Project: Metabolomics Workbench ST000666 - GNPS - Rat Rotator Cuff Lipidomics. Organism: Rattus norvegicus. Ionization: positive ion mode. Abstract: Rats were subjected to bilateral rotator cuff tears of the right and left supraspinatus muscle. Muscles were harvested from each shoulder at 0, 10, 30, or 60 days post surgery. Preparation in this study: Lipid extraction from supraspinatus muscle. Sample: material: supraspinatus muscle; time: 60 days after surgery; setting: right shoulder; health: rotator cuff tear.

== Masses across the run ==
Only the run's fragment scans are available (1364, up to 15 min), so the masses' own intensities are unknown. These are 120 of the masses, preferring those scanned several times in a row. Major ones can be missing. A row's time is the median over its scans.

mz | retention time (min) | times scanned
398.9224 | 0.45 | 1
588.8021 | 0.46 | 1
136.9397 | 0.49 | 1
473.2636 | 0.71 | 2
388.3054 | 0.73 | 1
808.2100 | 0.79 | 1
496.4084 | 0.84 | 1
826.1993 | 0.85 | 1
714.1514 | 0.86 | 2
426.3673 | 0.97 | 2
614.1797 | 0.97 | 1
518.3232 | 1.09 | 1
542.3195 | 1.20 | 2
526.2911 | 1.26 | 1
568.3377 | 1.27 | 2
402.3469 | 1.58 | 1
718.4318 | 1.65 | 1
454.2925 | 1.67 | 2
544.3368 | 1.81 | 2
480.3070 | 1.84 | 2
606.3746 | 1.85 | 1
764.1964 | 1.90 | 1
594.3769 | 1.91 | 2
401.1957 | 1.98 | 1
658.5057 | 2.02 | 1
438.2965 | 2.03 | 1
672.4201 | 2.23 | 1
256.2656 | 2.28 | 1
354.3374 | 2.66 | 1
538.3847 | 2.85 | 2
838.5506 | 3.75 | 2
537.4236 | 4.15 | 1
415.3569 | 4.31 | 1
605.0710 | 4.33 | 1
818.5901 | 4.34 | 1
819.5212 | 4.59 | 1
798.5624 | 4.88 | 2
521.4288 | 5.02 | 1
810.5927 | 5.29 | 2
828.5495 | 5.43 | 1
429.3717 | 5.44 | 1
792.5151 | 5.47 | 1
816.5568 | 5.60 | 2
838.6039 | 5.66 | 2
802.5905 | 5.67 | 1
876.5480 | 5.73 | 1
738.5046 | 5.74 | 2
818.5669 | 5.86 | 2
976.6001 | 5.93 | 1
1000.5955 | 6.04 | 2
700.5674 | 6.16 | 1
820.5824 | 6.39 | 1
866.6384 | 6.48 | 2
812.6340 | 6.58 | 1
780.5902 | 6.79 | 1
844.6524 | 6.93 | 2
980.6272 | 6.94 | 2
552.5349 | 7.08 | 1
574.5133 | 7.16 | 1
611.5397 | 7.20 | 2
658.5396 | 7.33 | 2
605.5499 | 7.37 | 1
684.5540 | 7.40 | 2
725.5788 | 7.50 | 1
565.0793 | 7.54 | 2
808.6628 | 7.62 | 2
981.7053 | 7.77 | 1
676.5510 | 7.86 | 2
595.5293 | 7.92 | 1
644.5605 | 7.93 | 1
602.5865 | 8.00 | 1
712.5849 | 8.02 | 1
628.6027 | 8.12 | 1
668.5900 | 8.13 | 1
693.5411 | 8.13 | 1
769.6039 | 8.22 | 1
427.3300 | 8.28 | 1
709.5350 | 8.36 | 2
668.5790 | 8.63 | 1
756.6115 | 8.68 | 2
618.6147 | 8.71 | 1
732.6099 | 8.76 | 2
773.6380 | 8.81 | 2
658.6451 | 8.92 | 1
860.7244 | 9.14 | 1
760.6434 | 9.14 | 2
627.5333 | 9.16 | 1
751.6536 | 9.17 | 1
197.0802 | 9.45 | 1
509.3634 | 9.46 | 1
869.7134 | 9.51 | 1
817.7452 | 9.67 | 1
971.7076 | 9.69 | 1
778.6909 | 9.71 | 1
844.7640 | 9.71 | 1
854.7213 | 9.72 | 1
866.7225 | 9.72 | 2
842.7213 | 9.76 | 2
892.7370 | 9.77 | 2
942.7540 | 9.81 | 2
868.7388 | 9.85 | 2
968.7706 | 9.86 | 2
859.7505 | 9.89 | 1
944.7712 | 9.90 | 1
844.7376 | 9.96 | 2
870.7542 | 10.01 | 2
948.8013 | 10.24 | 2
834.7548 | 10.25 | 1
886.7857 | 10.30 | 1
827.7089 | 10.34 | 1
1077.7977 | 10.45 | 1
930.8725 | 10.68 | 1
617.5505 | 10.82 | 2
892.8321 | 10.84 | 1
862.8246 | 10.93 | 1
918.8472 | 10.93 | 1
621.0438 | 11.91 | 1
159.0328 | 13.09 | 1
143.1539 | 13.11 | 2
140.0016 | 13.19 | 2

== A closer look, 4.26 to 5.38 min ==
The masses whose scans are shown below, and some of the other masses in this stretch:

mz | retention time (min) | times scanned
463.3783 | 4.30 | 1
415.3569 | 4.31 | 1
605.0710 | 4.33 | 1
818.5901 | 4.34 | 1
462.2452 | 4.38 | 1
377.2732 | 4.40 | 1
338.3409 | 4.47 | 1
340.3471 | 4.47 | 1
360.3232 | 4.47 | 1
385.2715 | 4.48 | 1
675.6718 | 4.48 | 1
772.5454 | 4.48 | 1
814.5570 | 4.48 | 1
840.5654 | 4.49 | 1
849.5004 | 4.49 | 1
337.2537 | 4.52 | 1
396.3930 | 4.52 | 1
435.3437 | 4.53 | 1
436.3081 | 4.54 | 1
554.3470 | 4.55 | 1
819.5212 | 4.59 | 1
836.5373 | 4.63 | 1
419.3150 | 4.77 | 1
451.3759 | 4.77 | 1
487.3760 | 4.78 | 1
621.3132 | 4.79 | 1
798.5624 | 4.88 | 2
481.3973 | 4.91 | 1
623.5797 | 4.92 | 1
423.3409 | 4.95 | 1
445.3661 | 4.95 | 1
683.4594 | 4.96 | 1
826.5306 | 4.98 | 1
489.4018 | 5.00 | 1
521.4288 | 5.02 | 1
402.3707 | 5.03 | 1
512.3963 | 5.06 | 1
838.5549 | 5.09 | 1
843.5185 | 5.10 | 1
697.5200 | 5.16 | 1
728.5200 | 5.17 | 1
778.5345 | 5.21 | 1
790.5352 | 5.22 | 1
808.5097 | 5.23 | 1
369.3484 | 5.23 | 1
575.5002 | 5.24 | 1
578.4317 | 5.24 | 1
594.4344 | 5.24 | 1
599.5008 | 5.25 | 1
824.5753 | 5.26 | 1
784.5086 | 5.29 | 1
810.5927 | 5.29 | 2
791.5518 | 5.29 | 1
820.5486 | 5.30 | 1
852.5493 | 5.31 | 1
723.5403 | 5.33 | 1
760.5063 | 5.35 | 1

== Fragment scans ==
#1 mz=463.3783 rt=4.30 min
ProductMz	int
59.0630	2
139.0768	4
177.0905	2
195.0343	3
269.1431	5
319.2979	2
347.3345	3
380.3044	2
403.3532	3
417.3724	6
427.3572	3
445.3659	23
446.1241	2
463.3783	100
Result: Ion C29H51O4+, likely [M+H]+ of C29H50O4; structure open. Confidence 0.78.
Fragment ions:
177.0905 C11H13O2+
319.2979 C22H39O+
417.3724 C28H49O2+
427.3572 C29H47O2+
445.3659 C29H49O3+
463.3783 C29H51O4+ precursor
Possible structures for C29H50O4 [M+H]+ (probability):
0.40 Alpha-Tocospiro A, CC(=O)C1(O)C(C)=C(C)C(=O)C12CCC(C)(CCCC(C)CCCC(C)CCCC(C)C)O2
0.09 CC(=O)C12OC(C)(CCCC(C)CCCC(C)CCCC(C)C)CCC1(O)C(=O)C(C)=C2C
0.06 CC1=C2CCC(C)(CCCC(C)CCCC(C)CCCC(C)C)OC23OC3(C)C(C)(O)C1=O
0.45 none of these

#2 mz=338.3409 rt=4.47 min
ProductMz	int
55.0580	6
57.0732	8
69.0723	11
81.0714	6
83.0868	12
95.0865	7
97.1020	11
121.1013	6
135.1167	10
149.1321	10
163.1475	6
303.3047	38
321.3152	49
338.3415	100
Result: A weak lead: FA 22:1 amide, C22H43NO, [M+H]+. Confidence 0.51.
Fragment ions:
97.1020 C7H13+
121.1013 C9H13+
135.1167 C10H15+
149.1321 C11H17+
163.1475 C12H19+
303.3047 C22H39+
321.3152 C22H41O+
338.3415 C22H44NO+ precursor

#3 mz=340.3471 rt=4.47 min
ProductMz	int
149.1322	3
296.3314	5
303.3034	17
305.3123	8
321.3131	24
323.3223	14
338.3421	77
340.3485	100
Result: Tentative composition C22H44NO+. What was isolated is the M+2 isotope of that ion. Confidence 0.52.

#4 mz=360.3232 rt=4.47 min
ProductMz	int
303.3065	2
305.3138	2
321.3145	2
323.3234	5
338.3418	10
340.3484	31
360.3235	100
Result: Appears at about the same time as scan 2, and the two masses fit one molecule, C22H43NO, as [M+H]+ there and [M+Na]+ here. That would make the ion C22H43NNaO+.

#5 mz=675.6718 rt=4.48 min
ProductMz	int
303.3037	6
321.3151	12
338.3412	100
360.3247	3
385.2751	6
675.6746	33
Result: Comes out with scan 2, and the two masses fit one molecule, C22H43NO, as [M+H]+ there and [2M+H]+ here. That would make the ion C44H87N2O2+.
Fragment ions:
303.3037 C22H39+
321.3151 C22H41O+
338.3412 C22H44NO+
675.6746 C44H87N2O2+ precursor

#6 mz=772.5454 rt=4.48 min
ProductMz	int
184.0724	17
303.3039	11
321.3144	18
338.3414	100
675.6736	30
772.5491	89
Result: A weak lead: PC 34:3;O, C42H78NO9P, [M+H]+. This scan alone may not settle the call. Confidence 0.63.
Fragment ions:
184.0724 C5H15NO4P+
303.3039 C22H39+
321.3144 C22H41O+
338.3414 C22H44NO+
772.5491 C42H79NO9P+ precursor

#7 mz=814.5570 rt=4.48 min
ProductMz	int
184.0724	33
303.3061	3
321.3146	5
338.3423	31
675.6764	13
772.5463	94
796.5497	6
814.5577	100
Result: Ion C44H81NO10P+, likely [M+H]+ of C44H80NO10P; structure open. Confidence 0.83. Class: Glycerophospholipids.
Fragment ions:
184.0724 C5H15NO4P+
321.3146 C22H41O+
338.3423 C22H44NO+
772.5463 C42H79NO9P+
796.5497 C44H79NO9P+
814.5577 C44H81NO10P+ precursor

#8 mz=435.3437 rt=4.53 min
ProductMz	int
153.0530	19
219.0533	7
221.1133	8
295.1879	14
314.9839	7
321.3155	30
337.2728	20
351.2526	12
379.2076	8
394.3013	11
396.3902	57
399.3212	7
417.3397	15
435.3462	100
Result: Tentative composition C27H47O4+. This scan alone may not settle the call.

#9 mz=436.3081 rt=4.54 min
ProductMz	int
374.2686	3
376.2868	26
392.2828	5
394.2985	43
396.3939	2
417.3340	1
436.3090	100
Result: Precursor loses C2H2O to 394.2985, C2H4O2 to 376.2868.

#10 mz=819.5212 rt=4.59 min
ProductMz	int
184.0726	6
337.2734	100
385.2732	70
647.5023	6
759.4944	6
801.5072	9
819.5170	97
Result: Tentative composition C46H76O10P+.
Fragment ions:
337.2734 C21H37O3+
759.4944 C44H72O8P+
801.5072 C46H74O9P+
819.5170 C46H76O10P+ precursor

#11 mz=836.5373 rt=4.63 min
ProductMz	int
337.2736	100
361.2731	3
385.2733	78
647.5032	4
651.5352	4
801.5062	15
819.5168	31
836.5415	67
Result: Ion C46H79NO10P+, likely [M+NH4]+ of C46H75O10P; structure open. Confidence 0.99. Class: Glycerophospholipids.
Fragment ions:
337.2736 C21H37O3+
801.5062 C46H74O9P+
819.5168 C46H76O10P+
836.5415 C46H79NO10P+ precursor

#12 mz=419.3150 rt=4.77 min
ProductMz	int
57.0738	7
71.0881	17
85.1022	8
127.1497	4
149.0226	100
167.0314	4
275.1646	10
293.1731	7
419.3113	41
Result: Tentatively Diisononyl phthalate, CC(C)CCCCCCOC(=O)c1ccccc1C(=O)OCCCCCCC(C)C or a related isomer (C26H42O4, [M+H]+). Confidence 0.52. Class: Benzene and substituted derivatives. This scan alone may not settle the call.
Fragment ions:
149.0226 C8H5O3+
275.1646 C17H23O3+
293.1731 C17H25O4+
419.3113 C26H43O4+ precursor

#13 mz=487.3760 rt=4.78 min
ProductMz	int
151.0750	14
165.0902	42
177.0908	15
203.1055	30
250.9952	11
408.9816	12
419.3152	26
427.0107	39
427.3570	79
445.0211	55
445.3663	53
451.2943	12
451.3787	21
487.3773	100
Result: Tentative composition C31H51O4+. Confidence 0.88.
Fragment ions:
151.0750 C9H11O2+
165.0902 C10H13O2+
177.0908 C11H13O2+
203.1055 C13H15O2+
419.3152 C26H43O4+
427.3570 C29H47O2+
445.3663 C29H49O3+
487.3773 C31H51O4+ precursor

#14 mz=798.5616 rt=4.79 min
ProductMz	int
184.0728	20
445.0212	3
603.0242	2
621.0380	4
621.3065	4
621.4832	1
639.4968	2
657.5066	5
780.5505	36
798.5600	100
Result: Tentative composition C44H81NO9P+. This scan alone may not settle the call. Confidence 0.69.
Fragment ions:
184.0728 C5H15NO4P+
780.5505 C44H79NO8P+
798.5600 C44H81NO9P+ precursor

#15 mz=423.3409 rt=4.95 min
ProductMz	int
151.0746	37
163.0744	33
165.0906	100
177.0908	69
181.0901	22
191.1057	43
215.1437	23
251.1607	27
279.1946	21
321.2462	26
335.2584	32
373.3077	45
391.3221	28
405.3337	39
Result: Ranked ion formulas (unconfirmed): C21H47N2O6+, score 0.08.

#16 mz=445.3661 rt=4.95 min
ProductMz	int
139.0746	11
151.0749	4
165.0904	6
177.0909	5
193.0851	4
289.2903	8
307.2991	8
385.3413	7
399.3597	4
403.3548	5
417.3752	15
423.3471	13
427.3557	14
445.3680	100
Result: Tentative composition C29H49O3+. This scan alone may not settle the call. Confidence 0.85.
Fragment ions:
139.0746 C8H11O2+
151.0749 C9H11O2+
165.0904 C10H13O2+
177.0909 C11H13O2+
193.0851 C11H13O3+
289.2903 C21H37+
307.2991 C21H39O+
399.3597 C28H47O+
403.3548 C27H47O2+
427.3557 C29H47O2+
445.3680 C29H49O3+ precursor

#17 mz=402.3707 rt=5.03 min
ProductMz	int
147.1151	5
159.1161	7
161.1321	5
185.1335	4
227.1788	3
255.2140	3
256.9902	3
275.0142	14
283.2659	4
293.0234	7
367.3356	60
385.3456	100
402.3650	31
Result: Composition C27H48NO+; not identified further. Confidence 1.00. Class: Steroids and steroid derivatives.
Fragment ions:
159.1161 C12H15+
161.1321 C12H17+
185.1335 C14H17+
367.3356 C27H43+
385.3456 C27H45O+

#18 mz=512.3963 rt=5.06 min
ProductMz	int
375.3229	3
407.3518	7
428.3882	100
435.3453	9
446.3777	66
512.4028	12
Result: Tentative composition C29H54NO6+. This scan alone may not settle the call.

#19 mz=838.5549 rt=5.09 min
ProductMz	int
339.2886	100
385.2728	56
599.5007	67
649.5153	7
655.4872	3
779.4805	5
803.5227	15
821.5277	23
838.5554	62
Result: Tentative composition C46H81NO10P+.
Fragment ions:
339.2886 C21H39O3+
599.5007 C39H67O4+
779.4805 C43H72O10P+
803.5227 C46H76O9P+
821.5277 C46H78O10P+
838.5554 C46H81NO10P+ precursor

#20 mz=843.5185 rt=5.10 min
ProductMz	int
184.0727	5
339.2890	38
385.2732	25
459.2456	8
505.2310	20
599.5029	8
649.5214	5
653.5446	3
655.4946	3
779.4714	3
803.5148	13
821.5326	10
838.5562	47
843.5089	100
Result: Tentative composition C46H77NaO10P+. This scan alone may not settle the call. Confidence 0.58.
Fragment ions:
339.2890 C21H39O3+
505.2310 C25H39NaO7P+
843.5089 C46H77NaO10P+ precursor

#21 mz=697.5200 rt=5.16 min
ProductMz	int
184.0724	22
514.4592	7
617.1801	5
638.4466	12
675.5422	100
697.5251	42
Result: Composition C37H75N2NaO6P+; not identified further. This scan alone may not settle the call. Much of the strong signal is not assigned to this ion.

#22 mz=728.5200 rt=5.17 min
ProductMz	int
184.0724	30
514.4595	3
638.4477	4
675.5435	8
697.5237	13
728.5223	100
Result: PC 32:3, C40H74NO8P, [M+H]+; phosphatidylcholine by its class-specific fragments.
Fragment ions:
184.0724 C5H15NO4P+
514.4595 C34H60NO2+
638.4477 C40H63O4P+•
728.5223 C40H75NO8P+ precursor

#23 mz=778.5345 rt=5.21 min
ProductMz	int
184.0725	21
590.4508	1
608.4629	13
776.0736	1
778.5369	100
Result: Ion C44H77NO8P+, likely [M+H]+ of C44H76NO8P; structure open. Confidence 0.82.
Fragment ions:
184.0725 C5H15NO4P+
590.4508 C32H65NO6P+
778.5369 C44H77NO8P+ precursor

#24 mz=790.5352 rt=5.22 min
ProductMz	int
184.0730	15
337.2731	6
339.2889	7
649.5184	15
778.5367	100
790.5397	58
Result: Tentative composition C45H77NO8P+. Confidence 0.81. Class: Glycerophospholipids.
Fragment ions:
184.0730 C5H15NO4P+
337.2731 C21H37O3+
339.2889 C21H39O3+
649.5184 C43H69O4+
790.5397 C45H77NO8P+ precursor

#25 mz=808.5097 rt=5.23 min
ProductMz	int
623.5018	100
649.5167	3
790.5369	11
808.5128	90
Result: Level 3: PS 38:6 | C44H74NO10P | [M+H]+. Sum composition; the individual chains are not resolved.

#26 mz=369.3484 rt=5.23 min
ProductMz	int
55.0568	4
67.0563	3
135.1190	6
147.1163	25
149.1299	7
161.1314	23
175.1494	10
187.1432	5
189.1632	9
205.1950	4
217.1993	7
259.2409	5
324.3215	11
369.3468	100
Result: Fragments with one fitting formula: 147.1163 C11H15+.

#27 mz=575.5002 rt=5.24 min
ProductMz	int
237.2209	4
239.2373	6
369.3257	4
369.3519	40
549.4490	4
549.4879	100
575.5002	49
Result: Ranked ion formulas (unconfirmed): C37H67O4+, score 0.29.

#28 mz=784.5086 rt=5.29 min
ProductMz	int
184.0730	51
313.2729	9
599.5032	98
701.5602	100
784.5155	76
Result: PS 36:4, C42H74NO10P, [M+H]+; phosphatidylserine by its class-specific fragments. Sum composition; the individual chains are not resolved.
Fragment ions:
313.2729 C19H37O3+
599.5032 C39H67O4+
784.5155 C42H75NO10P+ precursor

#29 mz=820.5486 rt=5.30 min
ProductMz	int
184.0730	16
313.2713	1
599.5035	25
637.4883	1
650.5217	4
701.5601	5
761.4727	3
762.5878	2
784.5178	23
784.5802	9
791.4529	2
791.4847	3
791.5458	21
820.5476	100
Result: Likely the lipid PC 38:7;O (C46H78NO9P, [M+H]+). Confidence 0.76.
Fragment ions:
184.0730 C5H15NO4P+
599.5035 C39H67O4+
701.5601 C44H78O4P+
761.4727 C43H70O9P+
791.5458 C45H78NO8P+•
820.5476 C46H79NO9P+ precursor

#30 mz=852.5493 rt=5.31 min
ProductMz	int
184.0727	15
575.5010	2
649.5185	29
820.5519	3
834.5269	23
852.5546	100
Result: Fragments are those of a phosphatidylcholine. Mass fits PC 42:11, C50H78NO8P, as [M+H]+.
Fragment ions:
184.0727 C5H15NO4P+
575.5010 C37H67O4+
852.5546 C50H79NO8P+ precursor

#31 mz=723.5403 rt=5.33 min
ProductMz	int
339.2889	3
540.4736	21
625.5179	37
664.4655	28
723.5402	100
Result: Ion C39H77N2NaO6P+, likely [M+Na]+ of C39H77N2O6P; structure open. Confidence 0.96. Class: Sphingolipids.
Fragment ions:
664.4655 C36H68NNaO6P+
723.5402 C39H77N2NaO6P+ precursor

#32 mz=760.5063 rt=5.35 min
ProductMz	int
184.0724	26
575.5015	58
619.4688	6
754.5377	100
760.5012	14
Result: Composition C40H75NO10P+; not identified further.

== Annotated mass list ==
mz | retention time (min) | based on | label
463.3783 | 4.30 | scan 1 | probably C29H50O4 [M+H]+
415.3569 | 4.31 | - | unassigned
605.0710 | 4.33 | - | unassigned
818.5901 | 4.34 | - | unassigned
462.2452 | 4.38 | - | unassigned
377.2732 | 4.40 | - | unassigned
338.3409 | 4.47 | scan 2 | tentatively FA 22:1 amide, C22H43NO [M+H]+, usually a lab contaminant
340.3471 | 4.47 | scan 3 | perhaps an isotope peak of C22H44NO+
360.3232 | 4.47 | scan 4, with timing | probably [M+Na]+ of the molecule that gives 338.3409 (tentatively FA 22:1 amide), usually a lab contaminant
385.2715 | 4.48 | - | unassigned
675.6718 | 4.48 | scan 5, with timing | probably [2M+H]+ of the molecule that gives 338.3409 (tentatively FA 22:1 amide), usually a lab contaminant
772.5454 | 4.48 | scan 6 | tentatively PC 34:3;O, C42H78NO9P [M+H]+
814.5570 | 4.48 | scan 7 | probably C44H80NO10P [M+H]+
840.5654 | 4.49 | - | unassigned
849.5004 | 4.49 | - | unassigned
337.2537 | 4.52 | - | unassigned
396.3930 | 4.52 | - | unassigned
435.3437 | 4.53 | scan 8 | tentatively C27H47O4+
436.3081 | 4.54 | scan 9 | unassigned
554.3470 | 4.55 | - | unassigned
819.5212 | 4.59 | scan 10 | tentatively C46H76O10P+
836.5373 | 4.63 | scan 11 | probably C46H75O10P [M+NH4]+
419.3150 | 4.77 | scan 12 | tentatively Diisononyl phthalate or an isomer, C26H42O4 [M+H]+, usually a lab contaminant
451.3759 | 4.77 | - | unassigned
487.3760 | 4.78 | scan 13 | tentatively C31H51O4+
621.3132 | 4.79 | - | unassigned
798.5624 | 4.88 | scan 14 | tentatively C44H81NO9P+
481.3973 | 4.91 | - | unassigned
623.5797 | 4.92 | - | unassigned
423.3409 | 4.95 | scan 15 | unassigned
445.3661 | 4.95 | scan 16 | tentatively C29H49O3+
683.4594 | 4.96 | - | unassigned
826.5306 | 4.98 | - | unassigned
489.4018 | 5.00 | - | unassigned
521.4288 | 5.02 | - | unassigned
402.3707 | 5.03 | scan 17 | C27H48NO+
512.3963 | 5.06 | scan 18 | tentatively C29H54NO6+
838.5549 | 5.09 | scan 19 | tentatively C46H81NO10P+
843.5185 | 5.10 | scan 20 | tentatively C46H77NaO10P+
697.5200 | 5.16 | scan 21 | probably C37H75N2NaO6P+ (the spectrum may be mixed)
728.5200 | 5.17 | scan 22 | PC 32:3, C40H74NO8P [M+H]+
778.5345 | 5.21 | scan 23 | probably C44H76NO8P [M+H]+
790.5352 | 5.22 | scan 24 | tentatively C45H77NO8P+
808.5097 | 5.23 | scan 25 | PS 38:6, C44H74NO10P [M+H]+
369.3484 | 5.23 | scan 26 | unassigned
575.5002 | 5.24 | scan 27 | unassigned
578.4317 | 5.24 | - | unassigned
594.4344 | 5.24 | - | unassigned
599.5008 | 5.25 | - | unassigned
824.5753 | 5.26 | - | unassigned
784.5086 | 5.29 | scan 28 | PS 36:4, C42H74NO10P [M+H]+
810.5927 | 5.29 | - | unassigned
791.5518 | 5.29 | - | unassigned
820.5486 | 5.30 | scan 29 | likely PC 38:7;O, C46H78NO9P [M+H]+
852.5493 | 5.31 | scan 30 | PC 42:11, C50H78NO8P [M+H]+
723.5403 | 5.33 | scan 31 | probably C39H77N2O6P [M+Na]+
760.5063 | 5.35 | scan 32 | probably C40H75NO10P+

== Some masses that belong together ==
- At 4.47 min, 3 masses probably come from one molecule, tentatively FA 22:1 amide (C22H43NO), usually a lab contaminant: 338.3409 [M+H]+, 360.3232 [M+Na]+ and 675.6718 [2M+H]+.